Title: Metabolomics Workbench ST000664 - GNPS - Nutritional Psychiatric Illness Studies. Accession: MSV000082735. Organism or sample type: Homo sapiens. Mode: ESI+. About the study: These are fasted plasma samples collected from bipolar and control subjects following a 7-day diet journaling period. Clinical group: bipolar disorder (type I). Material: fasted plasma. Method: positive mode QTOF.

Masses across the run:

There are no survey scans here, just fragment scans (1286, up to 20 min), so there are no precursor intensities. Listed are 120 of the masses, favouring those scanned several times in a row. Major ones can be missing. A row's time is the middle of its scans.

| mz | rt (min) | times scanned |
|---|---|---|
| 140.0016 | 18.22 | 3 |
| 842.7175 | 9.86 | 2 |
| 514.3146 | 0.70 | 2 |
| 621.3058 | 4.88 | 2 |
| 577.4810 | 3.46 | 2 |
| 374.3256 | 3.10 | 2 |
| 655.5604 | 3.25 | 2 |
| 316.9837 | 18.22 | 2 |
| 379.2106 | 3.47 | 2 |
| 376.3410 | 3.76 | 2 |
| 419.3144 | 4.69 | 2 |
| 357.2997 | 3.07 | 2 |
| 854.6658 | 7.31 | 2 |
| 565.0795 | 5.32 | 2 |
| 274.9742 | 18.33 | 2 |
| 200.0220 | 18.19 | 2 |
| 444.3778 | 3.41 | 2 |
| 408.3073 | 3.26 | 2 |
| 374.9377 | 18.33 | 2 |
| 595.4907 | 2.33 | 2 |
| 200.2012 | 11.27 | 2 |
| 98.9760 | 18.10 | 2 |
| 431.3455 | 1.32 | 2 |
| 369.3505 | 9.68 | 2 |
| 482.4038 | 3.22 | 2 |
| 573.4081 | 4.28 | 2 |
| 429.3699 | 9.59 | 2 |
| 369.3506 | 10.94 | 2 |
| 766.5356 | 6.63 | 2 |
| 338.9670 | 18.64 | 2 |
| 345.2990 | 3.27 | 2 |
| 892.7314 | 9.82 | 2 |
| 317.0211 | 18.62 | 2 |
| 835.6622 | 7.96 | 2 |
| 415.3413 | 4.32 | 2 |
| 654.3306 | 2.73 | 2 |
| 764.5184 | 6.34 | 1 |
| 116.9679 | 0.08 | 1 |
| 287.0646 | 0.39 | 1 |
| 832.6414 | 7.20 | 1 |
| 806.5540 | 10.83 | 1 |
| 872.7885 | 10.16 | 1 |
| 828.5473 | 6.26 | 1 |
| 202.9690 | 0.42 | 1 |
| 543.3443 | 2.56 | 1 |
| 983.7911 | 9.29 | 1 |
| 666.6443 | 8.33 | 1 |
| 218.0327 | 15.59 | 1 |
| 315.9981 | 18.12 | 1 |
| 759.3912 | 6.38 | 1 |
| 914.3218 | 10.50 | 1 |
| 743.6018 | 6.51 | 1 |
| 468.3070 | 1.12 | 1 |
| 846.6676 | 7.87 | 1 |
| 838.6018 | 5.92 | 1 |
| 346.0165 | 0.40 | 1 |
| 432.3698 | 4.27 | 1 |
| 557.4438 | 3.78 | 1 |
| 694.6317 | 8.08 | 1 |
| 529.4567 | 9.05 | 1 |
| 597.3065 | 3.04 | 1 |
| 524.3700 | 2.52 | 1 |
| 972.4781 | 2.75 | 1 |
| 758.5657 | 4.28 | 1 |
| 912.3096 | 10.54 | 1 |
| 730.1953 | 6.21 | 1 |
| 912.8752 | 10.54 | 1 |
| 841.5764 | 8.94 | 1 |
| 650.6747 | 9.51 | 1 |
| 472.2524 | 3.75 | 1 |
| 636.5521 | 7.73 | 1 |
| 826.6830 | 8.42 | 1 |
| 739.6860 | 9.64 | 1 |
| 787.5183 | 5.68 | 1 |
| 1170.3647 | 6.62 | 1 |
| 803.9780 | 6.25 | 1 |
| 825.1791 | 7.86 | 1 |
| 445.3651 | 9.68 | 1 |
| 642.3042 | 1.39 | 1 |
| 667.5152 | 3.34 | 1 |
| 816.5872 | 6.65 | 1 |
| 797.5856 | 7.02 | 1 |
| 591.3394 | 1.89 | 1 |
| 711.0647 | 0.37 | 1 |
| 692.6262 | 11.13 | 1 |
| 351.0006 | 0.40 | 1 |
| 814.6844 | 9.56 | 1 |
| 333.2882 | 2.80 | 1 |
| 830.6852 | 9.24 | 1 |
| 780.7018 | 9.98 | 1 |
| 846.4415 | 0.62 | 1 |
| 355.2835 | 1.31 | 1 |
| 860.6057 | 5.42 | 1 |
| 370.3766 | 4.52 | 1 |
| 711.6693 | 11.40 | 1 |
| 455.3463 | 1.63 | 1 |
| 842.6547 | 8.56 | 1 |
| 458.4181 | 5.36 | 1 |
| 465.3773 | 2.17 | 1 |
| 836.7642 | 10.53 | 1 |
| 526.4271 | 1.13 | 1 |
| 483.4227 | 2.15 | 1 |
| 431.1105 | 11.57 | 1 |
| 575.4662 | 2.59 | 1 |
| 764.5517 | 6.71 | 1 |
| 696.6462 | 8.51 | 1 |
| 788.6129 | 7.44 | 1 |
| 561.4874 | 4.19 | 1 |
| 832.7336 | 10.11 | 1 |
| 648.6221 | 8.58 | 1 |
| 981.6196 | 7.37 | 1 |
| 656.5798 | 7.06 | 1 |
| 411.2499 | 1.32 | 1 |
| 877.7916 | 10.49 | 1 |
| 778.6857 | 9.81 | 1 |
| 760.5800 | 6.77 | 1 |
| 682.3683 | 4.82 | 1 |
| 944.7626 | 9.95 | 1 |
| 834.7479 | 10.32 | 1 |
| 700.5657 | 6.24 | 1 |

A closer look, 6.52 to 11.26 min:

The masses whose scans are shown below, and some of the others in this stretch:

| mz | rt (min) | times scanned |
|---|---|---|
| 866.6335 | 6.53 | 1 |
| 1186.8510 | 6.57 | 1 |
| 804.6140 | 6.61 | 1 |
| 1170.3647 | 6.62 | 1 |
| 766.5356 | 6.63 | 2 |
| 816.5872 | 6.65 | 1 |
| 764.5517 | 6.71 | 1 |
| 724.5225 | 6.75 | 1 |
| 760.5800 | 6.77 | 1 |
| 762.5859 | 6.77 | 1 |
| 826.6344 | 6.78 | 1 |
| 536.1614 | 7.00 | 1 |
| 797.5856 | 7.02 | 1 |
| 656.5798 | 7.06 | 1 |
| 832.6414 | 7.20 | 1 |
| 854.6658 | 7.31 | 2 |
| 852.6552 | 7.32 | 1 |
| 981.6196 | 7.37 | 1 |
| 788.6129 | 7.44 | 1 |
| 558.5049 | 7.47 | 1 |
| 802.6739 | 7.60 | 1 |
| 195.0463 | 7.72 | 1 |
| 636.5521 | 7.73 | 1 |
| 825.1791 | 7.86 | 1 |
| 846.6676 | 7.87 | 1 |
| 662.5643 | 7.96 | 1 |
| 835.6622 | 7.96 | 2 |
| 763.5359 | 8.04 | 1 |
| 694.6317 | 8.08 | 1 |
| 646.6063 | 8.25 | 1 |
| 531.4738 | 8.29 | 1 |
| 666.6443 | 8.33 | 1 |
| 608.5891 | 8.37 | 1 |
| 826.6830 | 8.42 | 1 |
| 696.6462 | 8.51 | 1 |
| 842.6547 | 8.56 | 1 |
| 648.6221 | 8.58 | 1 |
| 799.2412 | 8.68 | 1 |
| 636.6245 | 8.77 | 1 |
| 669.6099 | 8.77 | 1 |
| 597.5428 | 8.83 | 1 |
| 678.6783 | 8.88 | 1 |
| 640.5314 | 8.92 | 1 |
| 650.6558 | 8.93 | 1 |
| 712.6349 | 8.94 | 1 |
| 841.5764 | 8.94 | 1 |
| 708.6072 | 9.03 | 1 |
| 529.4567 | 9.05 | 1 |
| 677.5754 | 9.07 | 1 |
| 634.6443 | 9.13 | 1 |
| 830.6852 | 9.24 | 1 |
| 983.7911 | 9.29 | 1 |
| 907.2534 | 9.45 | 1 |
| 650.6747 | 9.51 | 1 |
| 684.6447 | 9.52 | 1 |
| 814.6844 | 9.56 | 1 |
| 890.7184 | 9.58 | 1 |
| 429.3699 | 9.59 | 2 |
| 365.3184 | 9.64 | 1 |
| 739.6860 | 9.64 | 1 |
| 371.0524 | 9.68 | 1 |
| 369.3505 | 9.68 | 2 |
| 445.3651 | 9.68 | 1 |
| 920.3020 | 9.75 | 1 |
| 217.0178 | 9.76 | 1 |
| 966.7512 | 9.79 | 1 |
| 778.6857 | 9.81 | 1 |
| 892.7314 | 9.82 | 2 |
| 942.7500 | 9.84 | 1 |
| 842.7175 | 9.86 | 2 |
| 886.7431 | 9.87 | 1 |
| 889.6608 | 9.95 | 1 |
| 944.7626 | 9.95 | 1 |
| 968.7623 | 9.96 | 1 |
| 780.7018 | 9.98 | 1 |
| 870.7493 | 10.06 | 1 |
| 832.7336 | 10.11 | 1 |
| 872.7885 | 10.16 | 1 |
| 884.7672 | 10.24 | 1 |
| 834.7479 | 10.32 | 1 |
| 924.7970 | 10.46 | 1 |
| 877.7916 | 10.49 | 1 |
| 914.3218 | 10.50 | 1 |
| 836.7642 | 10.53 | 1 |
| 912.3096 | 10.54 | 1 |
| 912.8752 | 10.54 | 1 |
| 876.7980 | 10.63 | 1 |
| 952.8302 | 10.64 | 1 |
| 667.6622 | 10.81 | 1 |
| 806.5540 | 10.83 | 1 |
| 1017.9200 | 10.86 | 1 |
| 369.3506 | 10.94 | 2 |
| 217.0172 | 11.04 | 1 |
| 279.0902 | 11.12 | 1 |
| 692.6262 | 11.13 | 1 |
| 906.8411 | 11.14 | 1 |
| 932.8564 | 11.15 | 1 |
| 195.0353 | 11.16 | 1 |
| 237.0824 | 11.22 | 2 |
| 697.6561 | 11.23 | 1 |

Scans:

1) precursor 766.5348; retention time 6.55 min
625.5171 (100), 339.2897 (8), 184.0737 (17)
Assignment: The ion is C43H77NO8P+.

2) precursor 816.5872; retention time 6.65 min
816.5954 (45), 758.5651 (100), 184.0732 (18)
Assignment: Likely the lipid PC O-40:8 (C48H82NO7P, [M+H]+). Estimated probability 0.73.
Assigned peaks:
816.5954 = C48H83NO7P+ (precursor)
184.0732 = C5H15NO4P+

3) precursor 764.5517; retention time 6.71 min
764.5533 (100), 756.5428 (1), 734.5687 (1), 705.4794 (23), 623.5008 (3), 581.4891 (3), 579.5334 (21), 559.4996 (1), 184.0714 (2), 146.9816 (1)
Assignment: Likely the lipid PC O-34:3 (C42H80NO7P, [M+Na]+). Another ion of the same compound would help confirm this. Estimated probability 0.81.
Assigned peaks:
764.5533 = C42H80NNaO7P+ (precursor)
705.4794 = C39H71NaO7P+ (loss of C3H9N)
146.9816 = C2H5NaO4P+

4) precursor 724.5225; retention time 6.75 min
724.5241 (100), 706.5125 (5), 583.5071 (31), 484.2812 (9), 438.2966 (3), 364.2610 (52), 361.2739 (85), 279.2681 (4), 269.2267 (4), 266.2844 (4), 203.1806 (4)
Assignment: A weak lead: PE O-36:5, C41H74NO7P, [M+H]+. Estimated probability 0.59.
Assigned peaks:
724.5241 = C41H75NO7P+ (precursor)
706.5125 = C41H73NO6P+ (loss of H2O)
583.5071 = C39H67O3+
484.2812 = C25H43NO6P+
364.2610 = C18H39NO4P+
361.2739 = C23H37O3+
279.2681 = C19H35O+
269.2267 = C20H29+
266.2844 = C18H36N+
203.1806 = C15H23+

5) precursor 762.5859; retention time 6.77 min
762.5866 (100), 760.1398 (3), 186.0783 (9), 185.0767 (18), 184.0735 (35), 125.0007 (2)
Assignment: A weak lead: PC 34:1, C42H82NO8P, [M+H]+. The selected precursor is its M+2 isotope peak. Estimated probability 0.59.

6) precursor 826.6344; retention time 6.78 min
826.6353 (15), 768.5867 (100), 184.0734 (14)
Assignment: Best ion formula, uncertain: C47H89NO8P+.
Assigned peaks:
826.6353 = C47H89NO8P+ (precursor)
768.5867 = C44H83NO7P+ (loss of C3H6O)
184.0734 = C5H15NO4P+

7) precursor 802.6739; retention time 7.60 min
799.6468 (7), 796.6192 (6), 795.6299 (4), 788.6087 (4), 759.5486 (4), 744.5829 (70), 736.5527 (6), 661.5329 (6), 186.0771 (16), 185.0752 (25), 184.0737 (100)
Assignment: Best ion formula, uncertain: C45H93N3O6P+. Another ion of the same compound would help confirm this.

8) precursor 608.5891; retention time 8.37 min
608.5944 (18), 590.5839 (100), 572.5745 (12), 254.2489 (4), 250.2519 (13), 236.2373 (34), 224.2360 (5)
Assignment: A weak lead: Cer 39:1;O2, C39H77NO3, [M+H]+. Estimated probability 0.62.
Assigned peaks:
608.5944 = C39H78NO3+ (precursor)
590.5839 = C39H76NO2+ (loss of H2O)
572.5745 = C39H74NO+ (loss of 2 H2O)
254.2489 = C16H32NO+
250.2519 = C17H32N+
236.2373 = C16H30N+
224.2360 = C15H30N+

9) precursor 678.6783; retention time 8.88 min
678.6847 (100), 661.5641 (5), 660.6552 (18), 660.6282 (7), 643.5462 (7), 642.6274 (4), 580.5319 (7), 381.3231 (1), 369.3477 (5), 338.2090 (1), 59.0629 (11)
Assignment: Likely inorganic or metal-containing ion. Estimated probability 0.80.

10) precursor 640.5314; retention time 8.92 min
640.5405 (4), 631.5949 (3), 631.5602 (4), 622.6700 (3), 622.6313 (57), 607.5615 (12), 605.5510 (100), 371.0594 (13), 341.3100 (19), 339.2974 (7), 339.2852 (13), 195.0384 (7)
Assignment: Likely inorganic or metal-containing ion. A better scan would help confirm this. Estimated probability 0.78.

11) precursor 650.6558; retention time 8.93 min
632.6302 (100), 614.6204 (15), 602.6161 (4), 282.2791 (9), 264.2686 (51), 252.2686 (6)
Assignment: Candidate ion formulas, none certain: C46H84N+, score 0.64. Top candidate: [M+NH4]+ of C46H80. Assuming C46H84N+: fragments: 264.2686 C18H34N+, 252.2686 C17H34N+. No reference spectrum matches.

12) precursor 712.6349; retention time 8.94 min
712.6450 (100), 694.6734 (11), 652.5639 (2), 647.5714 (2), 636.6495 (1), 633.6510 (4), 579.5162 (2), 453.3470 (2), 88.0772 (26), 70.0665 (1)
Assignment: Best ion formula, uncertain: C43H86NO6+. A better scan would help confirm this. Estimated probability 0.66.
Assigned peaks:
712.6450 = C43H86NO6+ (precursor)
88.0772 = C4H10NO+

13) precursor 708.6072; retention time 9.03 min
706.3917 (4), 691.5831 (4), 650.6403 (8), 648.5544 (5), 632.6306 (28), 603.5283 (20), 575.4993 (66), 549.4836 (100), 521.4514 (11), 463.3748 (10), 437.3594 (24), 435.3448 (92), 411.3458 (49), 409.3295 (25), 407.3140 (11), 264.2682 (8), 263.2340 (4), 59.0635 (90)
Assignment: The ion is C43H82NO6+. A better scan would help confirm this.

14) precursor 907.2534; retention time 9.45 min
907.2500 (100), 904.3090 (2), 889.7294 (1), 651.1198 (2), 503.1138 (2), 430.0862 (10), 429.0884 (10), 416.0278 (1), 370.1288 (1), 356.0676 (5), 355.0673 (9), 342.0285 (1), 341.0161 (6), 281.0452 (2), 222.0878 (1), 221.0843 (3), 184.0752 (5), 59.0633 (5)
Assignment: Likely siloxane background ion. Estimated probability 0.95.

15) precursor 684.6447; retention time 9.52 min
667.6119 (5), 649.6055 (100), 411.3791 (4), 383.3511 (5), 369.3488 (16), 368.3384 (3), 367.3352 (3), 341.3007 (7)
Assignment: The ion is C42H86NO5+.

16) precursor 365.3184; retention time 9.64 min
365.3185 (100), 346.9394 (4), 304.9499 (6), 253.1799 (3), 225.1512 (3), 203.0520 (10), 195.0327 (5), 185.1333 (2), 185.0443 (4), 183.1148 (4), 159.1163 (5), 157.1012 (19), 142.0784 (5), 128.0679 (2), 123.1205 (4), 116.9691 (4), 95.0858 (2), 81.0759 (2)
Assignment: By mass alone: 157.1012 C12H13+, 95.0858 C7H11+. No formula scored well. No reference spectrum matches.

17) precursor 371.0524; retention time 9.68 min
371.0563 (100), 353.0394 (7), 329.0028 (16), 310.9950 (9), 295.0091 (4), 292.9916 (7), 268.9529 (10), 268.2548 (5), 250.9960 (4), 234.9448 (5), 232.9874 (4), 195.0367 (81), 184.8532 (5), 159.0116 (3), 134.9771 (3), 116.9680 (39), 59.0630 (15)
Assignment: Likely metal adduct ion. Estimated probability 0.78.

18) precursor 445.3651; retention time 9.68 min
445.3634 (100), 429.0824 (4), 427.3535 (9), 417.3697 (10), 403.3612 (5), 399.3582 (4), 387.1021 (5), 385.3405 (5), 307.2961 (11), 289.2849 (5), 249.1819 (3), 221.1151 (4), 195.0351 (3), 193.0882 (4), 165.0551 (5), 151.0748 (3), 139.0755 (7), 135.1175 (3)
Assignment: By mass alone: 135.1175 C10H15+. No formula scored well. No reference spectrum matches.

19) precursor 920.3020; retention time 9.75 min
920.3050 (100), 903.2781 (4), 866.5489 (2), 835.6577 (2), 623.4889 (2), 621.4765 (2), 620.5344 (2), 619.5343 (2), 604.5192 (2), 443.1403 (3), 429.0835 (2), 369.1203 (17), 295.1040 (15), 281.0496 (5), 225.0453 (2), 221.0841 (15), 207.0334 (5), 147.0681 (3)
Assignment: Likely siloxane background ion. Estimated probability 0.95.

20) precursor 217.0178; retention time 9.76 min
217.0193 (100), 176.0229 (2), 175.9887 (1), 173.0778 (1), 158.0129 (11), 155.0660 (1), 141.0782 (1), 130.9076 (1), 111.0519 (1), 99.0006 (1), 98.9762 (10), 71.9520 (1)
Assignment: Reads as iron adduct ion (FeC10H11NO+). Estimated probability 0.55.

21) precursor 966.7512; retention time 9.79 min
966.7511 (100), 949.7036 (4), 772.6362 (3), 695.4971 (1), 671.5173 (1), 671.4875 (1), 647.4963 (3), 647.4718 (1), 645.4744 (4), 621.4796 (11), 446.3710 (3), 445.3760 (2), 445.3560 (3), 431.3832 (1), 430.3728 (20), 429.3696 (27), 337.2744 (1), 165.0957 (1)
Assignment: Best ion formula, uncertain: C63H100NO6+.

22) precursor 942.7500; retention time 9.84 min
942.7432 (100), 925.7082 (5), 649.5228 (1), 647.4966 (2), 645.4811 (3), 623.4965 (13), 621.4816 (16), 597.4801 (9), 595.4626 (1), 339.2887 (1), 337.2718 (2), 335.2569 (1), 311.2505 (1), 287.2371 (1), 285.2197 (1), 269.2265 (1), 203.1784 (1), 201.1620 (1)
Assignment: No formula scored well. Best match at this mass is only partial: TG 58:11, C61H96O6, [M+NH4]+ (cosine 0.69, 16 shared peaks). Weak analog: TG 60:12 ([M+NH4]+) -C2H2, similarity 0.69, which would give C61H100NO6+.

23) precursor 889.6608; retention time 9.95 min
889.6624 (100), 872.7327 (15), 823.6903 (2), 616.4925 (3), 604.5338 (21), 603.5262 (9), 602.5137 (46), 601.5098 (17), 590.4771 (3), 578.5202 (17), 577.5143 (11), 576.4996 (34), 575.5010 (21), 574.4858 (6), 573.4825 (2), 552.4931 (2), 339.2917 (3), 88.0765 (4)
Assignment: Best ion formula, uncertain: C55H94KO6+. Another ion of the same compound would help confirm this. Estimated probability 0.80.
Assigned peaks:
889.6624 = C55H94KO6+ (precursor)
603.5262 = C41H72K+
601.5098 = C41H70K+
577.5143 = C39H70K+
573.4825 = C39H66K+
339.2917 = C21H39O3+

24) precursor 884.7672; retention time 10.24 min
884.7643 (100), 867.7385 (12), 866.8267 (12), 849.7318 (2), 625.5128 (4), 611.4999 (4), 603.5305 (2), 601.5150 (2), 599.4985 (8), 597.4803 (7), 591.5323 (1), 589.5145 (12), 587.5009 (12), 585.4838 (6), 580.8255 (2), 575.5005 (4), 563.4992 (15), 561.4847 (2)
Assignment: The ion is C56H102NO6+.

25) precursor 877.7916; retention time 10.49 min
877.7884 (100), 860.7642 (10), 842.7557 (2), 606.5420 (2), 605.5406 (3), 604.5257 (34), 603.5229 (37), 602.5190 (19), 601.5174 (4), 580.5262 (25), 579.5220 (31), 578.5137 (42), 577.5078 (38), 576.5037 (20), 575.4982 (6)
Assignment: Best ion formula, uncertain: C55H106NO6+. The selected precursor is its M+1 isotope peak. Estimated probability 0.62.

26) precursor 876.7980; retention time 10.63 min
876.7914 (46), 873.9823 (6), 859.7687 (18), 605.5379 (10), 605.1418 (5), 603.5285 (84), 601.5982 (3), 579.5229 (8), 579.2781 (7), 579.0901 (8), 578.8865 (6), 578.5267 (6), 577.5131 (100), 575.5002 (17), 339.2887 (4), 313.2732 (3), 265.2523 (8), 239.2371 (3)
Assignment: The ion is C55H106NO6+.

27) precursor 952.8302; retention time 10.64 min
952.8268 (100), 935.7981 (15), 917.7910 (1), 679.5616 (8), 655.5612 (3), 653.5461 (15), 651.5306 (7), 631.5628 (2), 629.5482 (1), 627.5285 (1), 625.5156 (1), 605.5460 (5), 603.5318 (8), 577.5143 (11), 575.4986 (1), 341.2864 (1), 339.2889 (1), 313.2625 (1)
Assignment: The ion is C61H110NO6+.

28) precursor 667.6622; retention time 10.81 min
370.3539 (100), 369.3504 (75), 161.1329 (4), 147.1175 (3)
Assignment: Candidate ion formulas, none certain: C42H87N2O3+, score 0.21. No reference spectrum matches.

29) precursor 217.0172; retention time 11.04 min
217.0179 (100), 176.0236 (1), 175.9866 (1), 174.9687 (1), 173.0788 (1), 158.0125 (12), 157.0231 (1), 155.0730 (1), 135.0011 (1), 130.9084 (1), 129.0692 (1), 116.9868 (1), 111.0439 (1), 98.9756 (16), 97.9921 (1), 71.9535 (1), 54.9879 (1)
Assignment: Reads as iron adduct ion (FeC10H11NO+). Estimated probability 0.55.

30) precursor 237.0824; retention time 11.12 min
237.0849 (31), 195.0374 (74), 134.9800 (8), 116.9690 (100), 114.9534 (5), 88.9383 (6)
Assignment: Likely inorganic or metal-containing ion. Estimated probability 0.93.

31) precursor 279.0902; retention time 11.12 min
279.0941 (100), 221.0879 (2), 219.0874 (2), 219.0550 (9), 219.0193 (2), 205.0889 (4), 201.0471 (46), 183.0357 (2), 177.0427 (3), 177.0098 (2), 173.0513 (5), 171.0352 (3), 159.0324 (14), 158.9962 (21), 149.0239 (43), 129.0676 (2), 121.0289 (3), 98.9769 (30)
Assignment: Triphenylphosphine oxide, O=P(c1ccccc1)(c1ccccc1)c1ccccc1 or a close isomer (C18H15OP, [M+H]+).

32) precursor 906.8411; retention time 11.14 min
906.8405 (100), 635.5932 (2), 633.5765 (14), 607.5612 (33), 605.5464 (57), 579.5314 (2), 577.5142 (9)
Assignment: Best ion formula, uncertain: C57H110NO6+. The selected precursor is its M+2 isotope peak.

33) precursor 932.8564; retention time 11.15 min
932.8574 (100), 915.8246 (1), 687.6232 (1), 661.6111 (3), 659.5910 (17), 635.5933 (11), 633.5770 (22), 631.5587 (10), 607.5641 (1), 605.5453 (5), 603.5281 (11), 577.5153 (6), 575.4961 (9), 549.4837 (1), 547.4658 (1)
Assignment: The ion is C59H114NO6+. Estimated probability 1.00. Likely class: Glycerolipids.
Assigned peaks:
932.8574 = C59H114NO6+ (precursor)
661.6111 = C43H81O4+
635.5933 = C41H79O4+

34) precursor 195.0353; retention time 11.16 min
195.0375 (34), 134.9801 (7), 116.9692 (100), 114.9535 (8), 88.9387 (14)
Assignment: Likely inorganic or metal-containing ion. Estimated probability 0.80.

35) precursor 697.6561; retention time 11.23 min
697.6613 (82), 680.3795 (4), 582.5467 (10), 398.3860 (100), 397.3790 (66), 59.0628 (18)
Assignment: Candidate ion formulas, none certain: C46H85N2O2+, score 0.70. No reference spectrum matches.

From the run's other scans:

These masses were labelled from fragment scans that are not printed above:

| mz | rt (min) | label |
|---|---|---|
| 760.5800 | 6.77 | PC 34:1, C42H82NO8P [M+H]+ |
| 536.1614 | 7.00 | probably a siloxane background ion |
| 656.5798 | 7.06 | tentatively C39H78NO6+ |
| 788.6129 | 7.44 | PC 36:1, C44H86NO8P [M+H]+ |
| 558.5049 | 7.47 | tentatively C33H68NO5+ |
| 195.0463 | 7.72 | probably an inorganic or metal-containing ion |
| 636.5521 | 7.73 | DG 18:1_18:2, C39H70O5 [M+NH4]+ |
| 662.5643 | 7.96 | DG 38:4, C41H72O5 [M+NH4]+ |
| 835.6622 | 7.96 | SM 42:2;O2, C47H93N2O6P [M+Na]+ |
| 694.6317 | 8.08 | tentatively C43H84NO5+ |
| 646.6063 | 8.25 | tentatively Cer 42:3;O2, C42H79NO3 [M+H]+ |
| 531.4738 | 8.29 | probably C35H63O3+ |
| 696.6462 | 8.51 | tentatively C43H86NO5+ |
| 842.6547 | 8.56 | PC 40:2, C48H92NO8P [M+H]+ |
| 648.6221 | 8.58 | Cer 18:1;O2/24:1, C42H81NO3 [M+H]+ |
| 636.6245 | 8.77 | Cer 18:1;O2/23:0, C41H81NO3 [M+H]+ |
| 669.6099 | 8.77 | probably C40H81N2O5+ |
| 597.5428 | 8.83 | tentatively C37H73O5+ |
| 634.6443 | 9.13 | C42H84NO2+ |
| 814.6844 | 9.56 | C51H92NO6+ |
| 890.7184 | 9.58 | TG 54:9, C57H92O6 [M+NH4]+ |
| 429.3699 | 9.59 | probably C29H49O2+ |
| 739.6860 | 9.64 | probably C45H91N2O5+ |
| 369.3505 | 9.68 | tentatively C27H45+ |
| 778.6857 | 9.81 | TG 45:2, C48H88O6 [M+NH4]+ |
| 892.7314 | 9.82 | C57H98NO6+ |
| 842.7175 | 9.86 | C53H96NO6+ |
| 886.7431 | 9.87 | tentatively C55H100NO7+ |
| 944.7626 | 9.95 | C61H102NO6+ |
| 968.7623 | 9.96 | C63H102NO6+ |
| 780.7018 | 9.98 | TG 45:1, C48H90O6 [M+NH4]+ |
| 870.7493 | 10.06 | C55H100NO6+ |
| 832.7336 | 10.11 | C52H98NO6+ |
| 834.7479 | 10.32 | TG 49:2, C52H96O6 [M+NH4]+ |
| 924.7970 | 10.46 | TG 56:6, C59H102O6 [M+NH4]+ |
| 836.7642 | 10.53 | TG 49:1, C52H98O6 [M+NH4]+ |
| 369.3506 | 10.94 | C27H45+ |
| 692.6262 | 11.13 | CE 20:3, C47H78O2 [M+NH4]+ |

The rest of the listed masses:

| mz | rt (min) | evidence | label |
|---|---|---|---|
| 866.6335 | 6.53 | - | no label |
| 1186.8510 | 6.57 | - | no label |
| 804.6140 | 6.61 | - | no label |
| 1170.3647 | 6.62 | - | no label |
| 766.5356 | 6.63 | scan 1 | probably C43H77NO8P+ |
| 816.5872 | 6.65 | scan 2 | likely PC O-40:8, C48H82NO7P [M+H]+ |
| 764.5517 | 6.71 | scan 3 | likely PC O-34:3, C42H80NO7P [M+Na]+ |
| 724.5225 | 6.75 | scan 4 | tentatively PE O-36:5, C41H74NO7P [M+H]+ |
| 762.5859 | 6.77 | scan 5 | perhaps an isotope peak of C42H83NO8P+ |
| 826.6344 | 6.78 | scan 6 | tentatively C47H89NO8P+ |
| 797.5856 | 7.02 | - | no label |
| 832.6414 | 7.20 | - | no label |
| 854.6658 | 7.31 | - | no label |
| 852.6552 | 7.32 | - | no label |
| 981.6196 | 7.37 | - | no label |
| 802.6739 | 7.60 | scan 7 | tentatively C45H93N3O6P+ |
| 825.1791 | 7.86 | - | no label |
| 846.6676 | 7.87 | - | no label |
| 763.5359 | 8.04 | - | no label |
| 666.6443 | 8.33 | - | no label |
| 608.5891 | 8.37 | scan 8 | tentatively Cer 39:1;O2, C39H77NO3 [M+H]+ |
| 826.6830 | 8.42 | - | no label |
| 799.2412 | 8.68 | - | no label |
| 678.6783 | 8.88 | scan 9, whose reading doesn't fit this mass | no label |
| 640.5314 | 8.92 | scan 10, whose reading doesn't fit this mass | no label |
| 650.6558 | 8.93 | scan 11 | no label |
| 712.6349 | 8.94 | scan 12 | tentatively C43H86NO6+ |
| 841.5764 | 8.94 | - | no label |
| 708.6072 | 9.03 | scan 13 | probably C43H82NO6+ |
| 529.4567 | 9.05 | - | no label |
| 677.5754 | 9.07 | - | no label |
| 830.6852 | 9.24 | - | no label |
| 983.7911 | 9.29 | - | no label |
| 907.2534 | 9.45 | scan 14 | probably a siloxane background ion |
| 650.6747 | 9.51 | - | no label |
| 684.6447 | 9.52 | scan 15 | probably C42H86NO5+ |
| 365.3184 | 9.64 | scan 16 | no label |
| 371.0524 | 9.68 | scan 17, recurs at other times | probably a metal adduct ion (perhaps background, or a peak's tail) |
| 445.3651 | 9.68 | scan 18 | no label |
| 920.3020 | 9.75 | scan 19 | probably a siloxane background ion |
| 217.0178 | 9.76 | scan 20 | probably an iron adduct ion |
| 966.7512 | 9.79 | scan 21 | tentatively C63H100NO6+ |
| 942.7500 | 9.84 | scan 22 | no label |
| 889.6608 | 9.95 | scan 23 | tentatively C55H94KO6+ |
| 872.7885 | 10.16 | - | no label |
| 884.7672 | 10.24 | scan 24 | probably C56H102NO6+ |
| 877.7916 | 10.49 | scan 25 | perhaps an isotope peak of C55H106NO6+ |
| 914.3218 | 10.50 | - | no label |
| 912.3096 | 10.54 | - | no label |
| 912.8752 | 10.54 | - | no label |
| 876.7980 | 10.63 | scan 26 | probably C55H106NO6+ |
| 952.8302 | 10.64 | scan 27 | probably C61H110NO6+ |
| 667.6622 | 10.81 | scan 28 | no label |
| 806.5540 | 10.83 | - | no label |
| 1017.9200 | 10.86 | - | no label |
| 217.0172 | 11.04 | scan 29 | probably an iron adduct ion |
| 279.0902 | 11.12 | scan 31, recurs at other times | likely Triphenylphosphine oxide or an isomer, C18H15OP [M+H]+, usually a lab contaminant (perhaps background, or a peak's tail) |
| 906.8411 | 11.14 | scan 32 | perhaps an isotope peak of C57H110NO6+ |
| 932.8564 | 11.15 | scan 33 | C59H114NO6+ |
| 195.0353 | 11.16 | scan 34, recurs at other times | probably an inorganic or metal-containing ion (perhaps background, or a peak's tail) |
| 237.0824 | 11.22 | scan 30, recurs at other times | probably an inorganic or metal-containing ion (perhaps background, or a peak's tail) |
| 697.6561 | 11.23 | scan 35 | no label |